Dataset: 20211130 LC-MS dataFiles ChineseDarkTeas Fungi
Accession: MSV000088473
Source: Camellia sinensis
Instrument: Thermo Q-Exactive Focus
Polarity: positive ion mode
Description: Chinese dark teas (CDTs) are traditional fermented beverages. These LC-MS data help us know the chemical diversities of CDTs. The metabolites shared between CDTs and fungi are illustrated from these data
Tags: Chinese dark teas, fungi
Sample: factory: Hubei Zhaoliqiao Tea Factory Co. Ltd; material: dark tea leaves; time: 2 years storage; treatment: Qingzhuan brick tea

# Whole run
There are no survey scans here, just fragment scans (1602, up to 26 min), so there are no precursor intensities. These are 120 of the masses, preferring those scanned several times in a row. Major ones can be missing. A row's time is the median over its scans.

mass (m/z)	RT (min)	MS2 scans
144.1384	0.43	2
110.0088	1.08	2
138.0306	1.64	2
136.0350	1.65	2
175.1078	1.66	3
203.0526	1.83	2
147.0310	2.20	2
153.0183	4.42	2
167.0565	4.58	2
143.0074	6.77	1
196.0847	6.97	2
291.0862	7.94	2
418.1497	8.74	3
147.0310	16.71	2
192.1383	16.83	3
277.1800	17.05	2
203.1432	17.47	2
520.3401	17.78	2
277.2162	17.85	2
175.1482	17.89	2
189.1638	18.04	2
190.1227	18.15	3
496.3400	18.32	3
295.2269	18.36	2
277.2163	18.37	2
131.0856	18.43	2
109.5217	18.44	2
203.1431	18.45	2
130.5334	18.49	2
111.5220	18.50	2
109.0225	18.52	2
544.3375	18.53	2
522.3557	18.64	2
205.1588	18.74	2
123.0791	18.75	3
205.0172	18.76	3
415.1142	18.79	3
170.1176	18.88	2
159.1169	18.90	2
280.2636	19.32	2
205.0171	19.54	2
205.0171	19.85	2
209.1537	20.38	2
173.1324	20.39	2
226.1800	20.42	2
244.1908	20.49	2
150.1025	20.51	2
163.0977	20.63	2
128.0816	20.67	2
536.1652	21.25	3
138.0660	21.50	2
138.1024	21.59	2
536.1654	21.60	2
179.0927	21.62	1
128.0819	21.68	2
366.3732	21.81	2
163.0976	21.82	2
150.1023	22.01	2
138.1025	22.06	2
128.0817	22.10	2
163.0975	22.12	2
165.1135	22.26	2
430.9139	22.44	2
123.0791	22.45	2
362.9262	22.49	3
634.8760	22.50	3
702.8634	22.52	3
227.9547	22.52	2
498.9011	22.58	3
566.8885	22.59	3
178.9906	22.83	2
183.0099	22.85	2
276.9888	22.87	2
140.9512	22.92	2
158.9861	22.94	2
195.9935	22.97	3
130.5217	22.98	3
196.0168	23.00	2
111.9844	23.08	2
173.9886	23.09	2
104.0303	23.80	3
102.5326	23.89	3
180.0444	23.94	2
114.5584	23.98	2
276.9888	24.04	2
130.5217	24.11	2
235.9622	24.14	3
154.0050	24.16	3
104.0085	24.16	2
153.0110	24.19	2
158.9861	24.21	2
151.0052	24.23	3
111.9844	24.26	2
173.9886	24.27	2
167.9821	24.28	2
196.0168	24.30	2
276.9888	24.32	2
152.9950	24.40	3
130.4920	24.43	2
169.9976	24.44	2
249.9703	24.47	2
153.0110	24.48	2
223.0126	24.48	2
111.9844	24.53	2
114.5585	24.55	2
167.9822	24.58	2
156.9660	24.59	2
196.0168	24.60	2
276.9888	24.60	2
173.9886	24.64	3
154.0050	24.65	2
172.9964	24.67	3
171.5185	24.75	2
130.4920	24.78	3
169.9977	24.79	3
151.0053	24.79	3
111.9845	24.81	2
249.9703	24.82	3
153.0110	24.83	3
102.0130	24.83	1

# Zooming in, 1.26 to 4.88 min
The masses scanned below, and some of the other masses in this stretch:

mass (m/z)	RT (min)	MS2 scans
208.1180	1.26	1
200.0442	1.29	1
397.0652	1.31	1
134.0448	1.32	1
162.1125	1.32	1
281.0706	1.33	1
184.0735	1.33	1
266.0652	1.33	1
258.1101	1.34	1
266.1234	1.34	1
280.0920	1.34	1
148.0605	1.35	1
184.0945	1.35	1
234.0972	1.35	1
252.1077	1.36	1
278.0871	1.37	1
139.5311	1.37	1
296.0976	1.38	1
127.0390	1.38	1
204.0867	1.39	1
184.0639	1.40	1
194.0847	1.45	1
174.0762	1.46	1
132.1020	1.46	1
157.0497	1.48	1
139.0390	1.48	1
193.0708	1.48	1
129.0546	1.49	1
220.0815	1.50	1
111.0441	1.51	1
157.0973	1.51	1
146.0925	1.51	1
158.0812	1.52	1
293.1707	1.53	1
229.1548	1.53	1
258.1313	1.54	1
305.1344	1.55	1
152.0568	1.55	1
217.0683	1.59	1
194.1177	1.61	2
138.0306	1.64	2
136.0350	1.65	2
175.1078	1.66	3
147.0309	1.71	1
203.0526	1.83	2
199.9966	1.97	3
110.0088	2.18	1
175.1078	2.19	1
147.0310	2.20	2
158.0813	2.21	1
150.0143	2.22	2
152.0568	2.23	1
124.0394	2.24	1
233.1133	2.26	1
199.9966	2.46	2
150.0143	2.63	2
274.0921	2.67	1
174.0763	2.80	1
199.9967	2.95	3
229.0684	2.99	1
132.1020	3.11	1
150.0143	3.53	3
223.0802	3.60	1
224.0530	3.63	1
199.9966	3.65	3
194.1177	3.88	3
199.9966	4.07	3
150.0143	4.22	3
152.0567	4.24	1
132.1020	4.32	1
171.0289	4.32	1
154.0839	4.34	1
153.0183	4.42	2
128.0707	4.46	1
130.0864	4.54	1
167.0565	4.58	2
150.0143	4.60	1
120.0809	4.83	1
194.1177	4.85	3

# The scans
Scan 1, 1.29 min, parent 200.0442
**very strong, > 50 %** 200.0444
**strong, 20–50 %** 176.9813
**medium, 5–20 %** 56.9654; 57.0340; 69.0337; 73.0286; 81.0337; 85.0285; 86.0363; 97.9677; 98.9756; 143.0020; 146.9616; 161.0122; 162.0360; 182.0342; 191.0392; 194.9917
Losses from the precursor: H2O to 182.0342. By mass alone: 81.0337 C5H5O+, 69.0337 C4H5O+, 57.0340 C3H5O+. No formula scored well. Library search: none.

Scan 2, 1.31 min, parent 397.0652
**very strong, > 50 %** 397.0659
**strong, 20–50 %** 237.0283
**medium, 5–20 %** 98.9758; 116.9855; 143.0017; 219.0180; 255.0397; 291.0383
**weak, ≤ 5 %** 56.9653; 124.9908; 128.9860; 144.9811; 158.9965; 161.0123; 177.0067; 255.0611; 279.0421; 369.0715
Reads as calcium adduct ion (CaC12H21O12+).

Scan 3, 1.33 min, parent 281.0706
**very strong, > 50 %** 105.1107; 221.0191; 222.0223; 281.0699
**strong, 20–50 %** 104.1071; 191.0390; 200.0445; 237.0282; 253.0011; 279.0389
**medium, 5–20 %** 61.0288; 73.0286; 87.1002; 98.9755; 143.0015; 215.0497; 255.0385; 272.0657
Reads as metal adduct ion.

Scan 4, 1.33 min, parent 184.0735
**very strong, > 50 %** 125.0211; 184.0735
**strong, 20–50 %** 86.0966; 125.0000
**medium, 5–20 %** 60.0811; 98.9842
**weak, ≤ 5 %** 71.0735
Composition C5H15NO4P+; not identified further.
Peak assignments: 184.0735: C5H15NO4P+ precursor; 125.0000: C2H6O4P+ (loss of C3H9N); 98.9842: H4O4P+ (loss of C5H11N); 86.0966: C5H12N+ (loss of H3PO4); 60.0811: C3H10N+

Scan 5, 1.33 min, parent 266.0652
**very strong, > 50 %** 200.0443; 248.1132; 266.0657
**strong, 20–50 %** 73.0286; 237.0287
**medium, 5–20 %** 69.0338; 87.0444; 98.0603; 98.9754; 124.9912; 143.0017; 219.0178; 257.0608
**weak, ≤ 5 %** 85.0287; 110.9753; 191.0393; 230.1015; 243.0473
By mass alone: 98.0603 C5H8NO+, 87.0444 C4H7O2+, 73.0286 C3H5O2+, 69.0338 C4H5O+. No formula scored well. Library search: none.

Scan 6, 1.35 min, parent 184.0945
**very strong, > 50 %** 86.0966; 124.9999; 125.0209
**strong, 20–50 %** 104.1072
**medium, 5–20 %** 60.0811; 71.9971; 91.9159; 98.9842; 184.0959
Tentatively Carnitine, C[N+](C)(C)CC(O)CC(=O)O (C7H15NO3, [M+Na]+). This scan alone may not settle the call.
Ranked candidates for C7H16NO3 [M+Na]+: Carnitine, C[N+](C)(C)CC(O)CC(=O)O 0.67; something else 0.33
Peak assignments: 184.0959: C7H15NNaO3+ precursor; 125.0209: C4H6NaO3+ (loss of C3H9N); 104.1072: C5H14NO+ (loss of C2HNaO2); 86.0966: C5H12N+ (loss of C2H3NaO3); 60.0811: C3H10N+

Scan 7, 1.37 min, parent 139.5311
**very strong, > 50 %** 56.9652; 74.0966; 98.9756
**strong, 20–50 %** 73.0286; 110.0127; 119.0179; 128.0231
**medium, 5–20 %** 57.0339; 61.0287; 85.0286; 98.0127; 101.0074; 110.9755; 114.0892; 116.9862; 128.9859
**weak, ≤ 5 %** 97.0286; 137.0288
No formula scored well. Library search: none.

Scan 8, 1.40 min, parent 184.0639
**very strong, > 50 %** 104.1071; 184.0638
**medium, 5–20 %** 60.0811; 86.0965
Likely choline sulfate, C[N+](C)(C)CCOS(=O)(=O)[O-] (C5H13NO4S, [M+H]+). Likely class: Organic sulfuric acids and derivatives.
Ranked candidates for C5H13NO4S [M+H]+: choline sulfate, C[N+](C)(C)CCOS(=O)(=O)[O-] 0.82; something else 0.18
Peak assignments: 184.0638: C5H14NO4S+ precursor; 104.1071: C5H14NO+ choline; 86.0965: C5H12N+ (loss of H2O4S); 60.0811: C3H10N+ protonated trimethylamine

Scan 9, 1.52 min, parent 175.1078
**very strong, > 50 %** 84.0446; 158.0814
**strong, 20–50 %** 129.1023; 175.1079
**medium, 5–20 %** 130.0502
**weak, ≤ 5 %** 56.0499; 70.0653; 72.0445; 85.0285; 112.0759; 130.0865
Likely Theanine, CCNC(=O)CCC(N)C(=O)O (C7H14N2O3, [M+H]+). Likely class: Carboxylic acids and derivatives.
Ranked candidates for C7H14N2O3 [M+H]+: Theanine, CCNC(=O)CCC(N)C(=O)O 0.88; something else 0.12
Peak assignments: 175.1079: C7H15N2O3+ precursor; 158.0814: C7H12NO3+ (loss of NH3); 130.0865: C6H12NO2+ (loss of CH3NO); 130.0502: C5H8NO3+ (loss of C2H7N); 129.1023: C6H13N2O+ (loss of CH2O2); 112.0759: C6H10NO+ (loss of CH5NO2); 84.0446: C4H6NO+ (loss of C3H9NO2); 56.0499: C3H6N+

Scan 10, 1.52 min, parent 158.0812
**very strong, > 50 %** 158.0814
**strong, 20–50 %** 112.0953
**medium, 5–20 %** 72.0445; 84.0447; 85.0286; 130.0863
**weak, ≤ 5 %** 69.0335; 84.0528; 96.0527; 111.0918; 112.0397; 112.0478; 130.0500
Composition C7H12NO3+; not identified further.
Ranked candidates for C7H11NO3 [M+H]+: N-ethyl-5-oxooxolane-2-carboxamide, CCNC(=O)C1CCC(=O)O1 0.18; something else 0.82
Peak assignments: 158.0814: C7H12NO3+ precursor; 130.0863: C6H12NO2+ (loss of CO); 130.0500: C5H8NO3+ (loss of C2H4); 112.0397: C5H6NO2+ (loss of C2H6O); 85.0286: C4H5O2+ (loss of C3H7NO); 84.0447: C4H6NO+ (loss of C3H6O2); 72.0445: C3H6NO+ (loss of C4H6O2); 69.0335: C4H5O+ (loss of C3H7NO2)

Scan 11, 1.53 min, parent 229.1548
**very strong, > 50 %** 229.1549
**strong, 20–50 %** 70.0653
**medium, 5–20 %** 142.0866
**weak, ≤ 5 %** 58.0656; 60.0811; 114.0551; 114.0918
[M]+ of C11H21N2O3; a weak lead is Tmap, CC(C(=O)N1CCCC1C(=O)[O-])[N+](C)(C)C or something close to it. Likely class: Carboxylic acids and derivatives.
Ranked candidates for C11H20N2O3 [M]+: Tmap, CC(C(=O)N1CCCC1C(=O)[O-])[N+](C)(C)C 0.44; something else 0.56
Peak assignments: 229.1549: C11H21N2O3+ precursor; 142.0866: C7H12NO2+ (loss of C4H9NO); 114.0918: C6H12NO+; 114.0551: C5H8NO2+; 70.0653: C4H8N+; 60.0811: C3H10N+; 58.0656: C3H8N+

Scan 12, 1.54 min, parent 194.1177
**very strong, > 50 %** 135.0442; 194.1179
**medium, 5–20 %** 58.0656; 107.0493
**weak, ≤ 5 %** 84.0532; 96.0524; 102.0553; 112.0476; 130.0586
[M]+ of C11H16NO2; a weak lead is (4-carboxyphenyl)methyl-trimethylazanium, C[N+](C)(C)Cc1ccc(C(=O)O)cc1 or something close to it.
Ranked candidates for C11H16NO2 [M]+: (4-carboxyphenyl)methyl-trimethylazanium, C[N+](C)(C)Cc1ccc(C(=O)O)cc1 0.34; (3-carboxyphenyl)methyl-trimethylazanium, C[N+](C)(C)Cc1cccc(C(=O)O)c1 0.06; something else 0.60
Peak assignments: 194.1179: C11H16NO2+ precursor; 135.0442: C8H7O2+ (loss of C3H9N); 107.0493: C7H7O+ (loss of C4H9NO); 58.0656: C3H8N+

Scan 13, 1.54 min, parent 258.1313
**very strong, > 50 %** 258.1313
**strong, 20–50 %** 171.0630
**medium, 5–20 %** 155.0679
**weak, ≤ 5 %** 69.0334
Tentative composition C10H21NNaO5+.
Peak assignments: 258.1313: C10H21NNaO5+ precursor; 171.0630: C6H12NaO4+ (loss of C4H9NO); 155.0679: C6H12NaO3+; 69.0334: C4H5O+

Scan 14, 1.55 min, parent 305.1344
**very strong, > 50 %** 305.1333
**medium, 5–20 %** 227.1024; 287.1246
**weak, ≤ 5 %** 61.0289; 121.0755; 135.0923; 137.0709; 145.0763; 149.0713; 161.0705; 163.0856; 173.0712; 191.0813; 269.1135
[M+H]+ of C12H20N2O7; a weak lead is Deoxyfructosazine, OCC(O)C(O)Cc1cnc(C(O)C(O)C(O)CO)cn1 or something close to it. Likely class: Diazines.
Ranked candidates for C12H20N2O7 [M+H]+: Deoxyfructosazine, OCC(O)C(O)Cc1cnc(C(O)C(O)C(O)CO)cn1 0.33; OCC(O)C(O)Cc1cncc(C(O)C(O)C(O)CO)n1 0.20; OCC(O)CC(O)c1cnc(C(O)C(O)C(O)CO)cn1 0.04; something else 0.43
Peak assignments: 305.1333: C12H21N2O7+ precursor; 287.1246: C12H19N2O6+ (loss of H2O); 269.1135: C12H17N2O5+ (loss of 2 H2O); 227.1024: C10H15N2O4+ (loss of C2H6O3); 191.0813: C10H11N2O2+; 173.0712: C10H9N2O+; 161.0705: C9H9N2O+; 149.0713: C8H9N2O+; 145.0763: C9H9N2+; 137.0709: C7H9N2O+; 135.0923: C8H11N2+; 121.0755: C7H9N2+; 61.0289: C2H5O2+

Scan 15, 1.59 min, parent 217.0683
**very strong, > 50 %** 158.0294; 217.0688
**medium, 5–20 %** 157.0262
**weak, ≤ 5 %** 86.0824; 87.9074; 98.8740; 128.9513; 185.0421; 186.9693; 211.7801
Reads as inorganic or metal-containing ion. This scan alone may not settle the call.

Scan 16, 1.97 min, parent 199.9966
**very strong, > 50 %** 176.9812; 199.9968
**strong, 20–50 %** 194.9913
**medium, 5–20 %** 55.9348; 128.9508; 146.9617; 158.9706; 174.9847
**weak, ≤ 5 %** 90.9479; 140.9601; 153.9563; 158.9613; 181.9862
Reads as inorganic or metal-containing ion.

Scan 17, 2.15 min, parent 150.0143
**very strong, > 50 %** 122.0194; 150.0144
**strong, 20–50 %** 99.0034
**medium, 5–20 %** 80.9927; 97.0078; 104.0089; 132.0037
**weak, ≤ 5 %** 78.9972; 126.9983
Losses from the precursor: H2O to 132.0037, CO to 122.0194. No formula scored well. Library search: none.

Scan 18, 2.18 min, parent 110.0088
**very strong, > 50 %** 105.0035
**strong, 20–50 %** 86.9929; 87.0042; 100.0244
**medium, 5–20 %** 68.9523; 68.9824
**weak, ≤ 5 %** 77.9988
Reads as magnesium adduct ion (MgC3H4NO2+).

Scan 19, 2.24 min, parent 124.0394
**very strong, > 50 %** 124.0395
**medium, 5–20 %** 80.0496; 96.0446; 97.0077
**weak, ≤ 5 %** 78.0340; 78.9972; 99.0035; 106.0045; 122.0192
Likely nicotinic acid, O=C(O)c1cccnc1 (C6H5NO2, [M+H]+). Likely class: Pyridines and derivatives.
Ranked candidates for C6H5NO2 [M+H]+: nicotinic acid, O=C(O)c1cccnc1 0.87; something else 0.13
Peak assignments: 124.0395: C6H6NO2+ precursor; 96.0446: C5H6NO+ (loss of CO); 80.0496: C5H6N+ (loss of CO2); 78.0340: C5H4N+ (loss of CH2O2)

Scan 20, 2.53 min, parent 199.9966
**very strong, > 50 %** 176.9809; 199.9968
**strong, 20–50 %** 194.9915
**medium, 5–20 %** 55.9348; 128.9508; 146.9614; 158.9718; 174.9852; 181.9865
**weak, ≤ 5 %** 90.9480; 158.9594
Reads as inorganic or metal-containing ion.

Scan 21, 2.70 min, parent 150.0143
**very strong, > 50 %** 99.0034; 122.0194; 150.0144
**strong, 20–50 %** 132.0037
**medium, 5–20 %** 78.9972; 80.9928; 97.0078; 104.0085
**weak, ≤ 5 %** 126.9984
Losses from the precursor: H2O to 132.0037, CO to 122.0194. No formula scored well. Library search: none.

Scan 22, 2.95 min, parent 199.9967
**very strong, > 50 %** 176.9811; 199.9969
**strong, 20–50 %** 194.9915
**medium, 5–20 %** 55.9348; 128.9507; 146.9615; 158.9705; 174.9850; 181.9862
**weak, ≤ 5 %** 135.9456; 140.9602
Reads as inorganic or metal-containing ion.

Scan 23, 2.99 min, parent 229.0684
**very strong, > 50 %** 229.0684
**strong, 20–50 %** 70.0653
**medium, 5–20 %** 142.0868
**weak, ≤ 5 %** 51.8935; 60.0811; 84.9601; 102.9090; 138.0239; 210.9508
By mass alone: 70.0653 C4H8N+. Often a marker: 70.0653 (proline immonium); isomers are possible. No formula scored well. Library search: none.

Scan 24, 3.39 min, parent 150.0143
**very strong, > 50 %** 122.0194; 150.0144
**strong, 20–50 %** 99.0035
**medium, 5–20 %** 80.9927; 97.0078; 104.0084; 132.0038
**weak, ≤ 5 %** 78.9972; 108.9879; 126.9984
Losses from the precursor: H2O to 132.0038, CO to 122.0194. No formula scored well. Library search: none.

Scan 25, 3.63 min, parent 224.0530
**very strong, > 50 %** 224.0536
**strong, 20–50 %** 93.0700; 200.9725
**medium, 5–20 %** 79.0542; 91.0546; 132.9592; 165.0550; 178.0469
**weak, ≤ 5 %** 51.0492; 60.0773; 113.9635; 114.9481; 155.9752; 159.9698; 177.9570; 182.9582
Losses from the precursor: CH2O2 to 178.0469. No formula scored well. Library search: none.

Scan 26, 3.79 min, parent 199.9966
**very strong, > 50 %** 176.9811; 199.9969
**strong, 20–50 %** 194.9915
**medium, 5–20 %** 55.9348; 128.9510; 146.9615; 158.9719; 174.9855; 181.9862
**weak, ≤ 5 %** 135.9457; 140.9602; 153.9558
Reads as inorganic or metal-containing ion.

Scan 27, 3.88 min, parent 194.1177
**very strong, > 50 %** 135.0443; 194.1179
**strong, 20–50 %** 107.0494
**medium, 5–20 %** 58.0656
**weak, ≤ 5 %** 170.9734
Likely formula C11H16NO2 ([M]+, ion C11H16NO2+).
Ranked candidates for C11H16NO2 [M]+: (4-carboxyphenyl)methyl-trimethylazanium, C[N+](C)(C)Cc1ccc(C(=O)O)cc1 0.52; (3-carboxyphenyl)methyl-trimethylazanium, C[N+](C)(C)Cc1cccc(C(=O)O)c1 0.06; something else 0.42
Peak assignments: 194.1179: C11H16NO2+ precursor; 135.0443: C8H7O2+ (loss of C3H9N); 107.0494: C7H7O+ (loss of C4H9NO); 58.0656: C3H8N+

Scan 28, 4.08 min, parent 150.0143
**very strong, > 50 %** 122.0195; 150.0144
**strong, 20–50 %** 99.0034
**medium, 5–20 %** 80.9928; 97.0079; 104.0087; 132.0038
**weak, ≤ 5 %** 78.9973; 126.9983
Losses from the precursor: H2O to 132.0038, CO to 122.0195. No formula scored well. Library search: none.

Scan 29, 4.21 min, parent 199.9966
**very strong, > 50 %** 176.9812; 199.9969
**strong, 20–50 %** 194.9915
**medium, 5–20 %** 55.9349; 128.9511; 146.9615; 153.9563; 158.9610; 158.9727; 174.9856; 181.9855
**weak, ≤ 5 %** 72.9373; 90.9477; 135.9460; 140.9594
Reads as inorganic or metal-containing ion.

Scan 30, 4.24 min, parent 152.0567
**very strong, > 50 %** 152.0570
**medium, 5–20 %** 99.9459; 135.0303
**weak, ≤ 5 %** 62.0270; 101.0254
Composition C5H6N5O+; not identified further.

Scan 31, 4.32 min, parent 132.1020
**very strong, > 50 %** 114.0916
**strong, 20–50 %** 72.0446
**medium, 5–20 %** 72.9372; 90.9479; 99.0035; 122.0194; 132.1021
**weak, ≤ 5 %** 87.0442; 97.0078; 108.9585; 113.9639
[M+H]+ of C6H13NO2; a weak lead is 4-hydroxy-N,N-dimethylbutanamide, CN(C)C(=O)CCCO or something close to it.
Peak assignments: 132.1021: C6H14NO2+ precursor; 114.0916: C6H12NO+ (loss of H2O); 72.0446: C3H6NO+ (loss of C3H8O)

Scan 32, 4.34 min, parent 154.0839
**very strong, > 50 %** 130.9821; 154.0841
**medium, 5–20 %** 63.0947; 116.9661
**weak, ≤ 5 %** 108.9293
Appears at about the same time as scan 31, and the two masses fit one molecule, C6H13NO2, as [M+H]+ there and [M+Na]+ here. That would make the ion C6H13NNaO2+.

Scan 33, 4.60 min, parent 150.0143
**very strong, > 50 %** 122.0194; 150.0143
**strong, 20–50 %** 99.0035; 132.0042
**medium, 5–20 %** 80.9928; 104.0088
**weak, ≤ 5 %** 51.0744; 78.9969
Losses from the precursor: H2O to 132.0042, CO to 122.0194. No formula scored well. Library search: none.

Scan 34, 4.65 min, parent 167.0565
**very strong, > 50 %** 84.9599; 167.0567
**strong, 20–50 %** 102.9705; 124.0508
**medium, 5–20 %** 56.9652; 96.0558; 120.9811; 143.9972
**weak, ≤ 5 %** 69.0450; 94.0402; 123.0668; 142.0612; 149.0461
Likely formula C6H6N4O2 ([M+H]+, ion C6H7N4O2+). Much of the strong signal is not assigned to this ion.

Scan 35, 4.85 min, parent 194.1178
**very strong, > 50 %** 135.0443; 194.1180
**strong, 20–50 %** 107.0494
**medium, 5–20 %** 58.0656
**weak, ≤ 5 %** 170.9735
Likely formula C11H16NO2 ([M]+, ion C11H16NO2+).
Ranked candidates for C11H16NO2 [M]+: (4-carboxyphenyl)methyl-trimethylazanium, C[N+](C)(C)Cc1ccc(C(=O)O)cc1 0.52; (3-carboxyphenyl)methyl-trimethylazanium, C[N+](C)(C)Cc1cccc(C(=O)O)c1 0.06; something else 0.42
Peak assignments: 194.1180: C11H16NO2+ precursor; 135.0443: C8H7O2+ (loss of C3H9N); 107.0494: C7H7O+ (loss of C4H9NO); 58.0656: C3H8N+

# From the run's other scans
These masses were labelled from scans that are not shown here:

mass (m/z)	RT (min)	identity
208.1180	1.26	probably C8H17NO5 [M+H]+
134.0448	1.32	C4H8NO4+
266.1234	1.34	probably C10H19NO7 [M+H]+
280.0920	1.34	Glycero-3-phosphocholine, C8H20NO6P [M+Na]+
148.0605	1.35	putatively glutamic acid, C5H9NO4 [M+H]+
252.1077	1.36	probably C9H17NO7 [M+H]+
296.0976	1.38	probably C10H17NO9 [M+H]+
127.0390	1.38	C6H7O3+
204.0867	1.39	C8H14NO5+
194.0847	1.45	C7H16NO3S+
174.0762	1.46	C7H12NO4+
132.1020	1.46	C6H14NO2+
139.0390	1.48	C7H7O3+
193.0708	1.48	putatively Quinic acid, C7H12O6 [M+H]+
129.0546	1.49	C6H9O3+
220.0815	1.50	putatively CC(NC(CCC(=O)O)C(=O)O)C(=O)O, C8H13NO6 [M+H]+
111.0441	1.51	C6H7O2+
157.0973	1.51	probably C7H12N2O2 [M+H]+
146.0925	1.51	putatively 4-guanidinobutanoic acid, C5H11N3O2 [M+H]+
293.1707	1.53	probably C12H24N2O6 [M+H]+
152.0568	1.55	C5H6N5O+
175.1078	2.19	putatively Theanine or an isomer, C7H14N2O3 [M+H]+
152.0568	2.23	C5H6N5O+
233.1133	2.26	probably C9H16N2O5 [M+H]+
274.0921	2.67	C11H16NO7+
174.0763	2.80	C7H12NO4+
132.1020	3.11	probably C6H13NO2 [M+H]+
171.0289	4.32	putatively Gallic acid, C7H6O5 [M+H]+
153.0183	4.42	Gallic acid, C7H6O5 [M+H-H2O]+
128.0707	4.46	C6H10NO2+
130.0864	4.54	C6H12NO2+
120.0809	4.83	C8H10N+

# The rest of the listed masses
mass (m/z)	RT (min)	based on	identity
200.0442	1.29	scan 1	unknown
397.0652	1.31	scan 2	probably a calcium adduct ion
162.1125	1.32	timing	probably [M+H]+ of the molecule that gives 184.0945 (tentatively Carnitine)
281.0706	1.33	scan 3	probably a metal adduct ion
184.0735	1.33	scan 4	C5H15NO4P+
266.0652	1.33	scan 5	unknown
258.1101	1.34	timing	probably [M+H]+ of the molecule that gives 280.0920 (Glycero-3-phosphocholine)
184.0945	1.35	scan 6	tentatively Carnitine, C7H15NO3 [M+Na]+
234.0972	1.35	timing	probably [M+H-H2O]+ of the molecule that gives 252.1077 (C9H17NO7)
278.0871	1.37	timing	probably [M+H-H2O]+ of the molecule that gives 296.0976 (C10H17NO9)
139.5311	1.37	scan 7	unknown
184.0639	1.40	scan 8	likely choline sulfate, C5H13NO4S [M+H]+
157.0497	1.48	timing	probably [M+H-2H2O]+ of the molecule that gives 193.0708 (putatively Quinic acid)
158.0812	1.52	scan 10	C7H12NO3+
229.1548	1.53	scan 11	tentatively Tmap or an isomer, C11H21N2O3 [M]+
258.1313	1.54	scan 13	tentatively C10H21NNaO5+
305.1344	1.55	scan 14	tentatively Deoxyfructosazine or an isomer, C12H20N2O7 [M+H]+
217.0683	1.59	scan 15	probably an inorganic or metal-containing ion
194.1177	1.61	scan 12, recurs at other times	tentatively (4-carboxyphenyl)methyl-trimethylazanium or an isomer, C11H16NO2 [M]+, usually a lab contaminant (perhaps background, or a peak's tail)
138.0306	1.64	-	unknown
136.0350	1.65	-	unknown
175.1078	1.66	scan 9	likely Theanine, C7H14N2O3 [M+H]+
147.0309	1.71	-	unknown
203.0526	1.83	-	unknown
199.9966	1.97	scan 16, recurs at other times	probably an inorganic or metal-containing ion (perhaps background, or a peak's tail)
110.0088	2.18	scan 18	probably a magnesium adduct ion
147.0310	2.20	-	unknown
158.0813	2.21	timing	probably [M+H-NH3]+ of the molecule that gives 175.1078 (putatively Theanine or an isomer)
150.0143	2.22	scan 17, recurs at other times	unknown (perhaps background, or a peak's tail)
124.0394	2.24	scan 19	likely nicotinic acid, C6H5NO2 [M+H]+
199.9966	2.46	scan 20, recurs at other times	probably an inorganic or metal-containing ion (perhaps background, or a peak's tail)
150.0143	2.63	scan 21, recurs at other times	unknown (perhaps background, or a peak's tail)
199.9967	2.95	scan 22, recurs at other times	probably an inorganic or metal-containing ion (perhaps background, or a peak's tail)
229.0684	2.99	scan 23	unknown
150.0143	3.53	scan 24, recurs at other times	unknown (perhaps background, or a peak's tail)
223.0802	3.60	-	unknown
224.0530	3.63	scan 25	unknown
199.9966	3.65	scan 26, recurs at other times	probably an inorganic or metal-containing ion (perhaps background, or a peak's tail)
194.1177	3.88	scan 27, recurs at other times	probably C11H16NO2 [M]+ (perhaps background, or a peak's tail)
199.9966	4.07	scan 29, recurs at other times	probably an inorganic or metal-containing ion (perhaps background, or a peak's tail)
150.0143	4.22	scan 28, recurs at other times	unknown (perhaps background, or a peak's tail)
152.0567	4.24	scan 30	probably C5H6N5O+
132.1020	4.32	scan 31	tentatively 4-hydroxy-N,N-dimethylbutanamide or an isomer, C6H13NO2 [M+H]+
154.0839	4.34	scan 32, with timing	probably [M+Na]+ of the molecule that gives 132.1020 (tentatively 4-hydroxy-N,N-dimethylbutanamide or an isomer)
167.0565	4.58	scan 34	probably C6H6N4O2 [M+H]+ (the spectrum may be mixed)
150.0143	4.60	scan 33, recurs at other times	unknown (perhaps background, or a peak's tail)
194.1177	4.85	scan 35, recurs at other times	probably C11H16NO2 [M]+ (perhaps background, or a peak's tail)

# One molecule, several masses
- At 1.34 min, 2 masses probably come from one molecule, Glycero-3-phosphocholine (C8H20NO6P): 280.0920 [M+Na]+ and 258.1101 [M+H]+.
- At 1.35 min, 2 masses probably come from one molecule, tentatively Carnitine (C7H15NO3): 184.0945 [M+Na]+ and 162.1125 [M+H]+.
- At 1.36 min, 2 masses probably come from one molecule, C9H17NO7: 252.1077 [M+H]+ and 234.0972 [M+H-H2O]+.
- At 1.38 min, 2 masses probably come from one molecule, C10H17NO9: 296.0976 [M+H]+ and 278.0871 [M+H-H2O]+.
- At 1.48 min, 2 masses probably come from one molecule, putatively Quinic acid (C7H12O6): 193.0708 [M+H]+ and 157.0497 [M+H-2H2O]+.
- At 2.19 min, 2 masses probably come from one molecule, putatively Theanine or an isomer (C7H14N2O3): 175.1078 [M+H]+ and 158.0813 [M+H-NH3]+.
- At 4.32 min, 2 masses probably come from one molecule, tentatively 4-hydroxy-N,N-dimethylbutanamide or an isomer (C6H13NO2): 132.1020 [M+H]+ and 154.0839 [M+Na]+.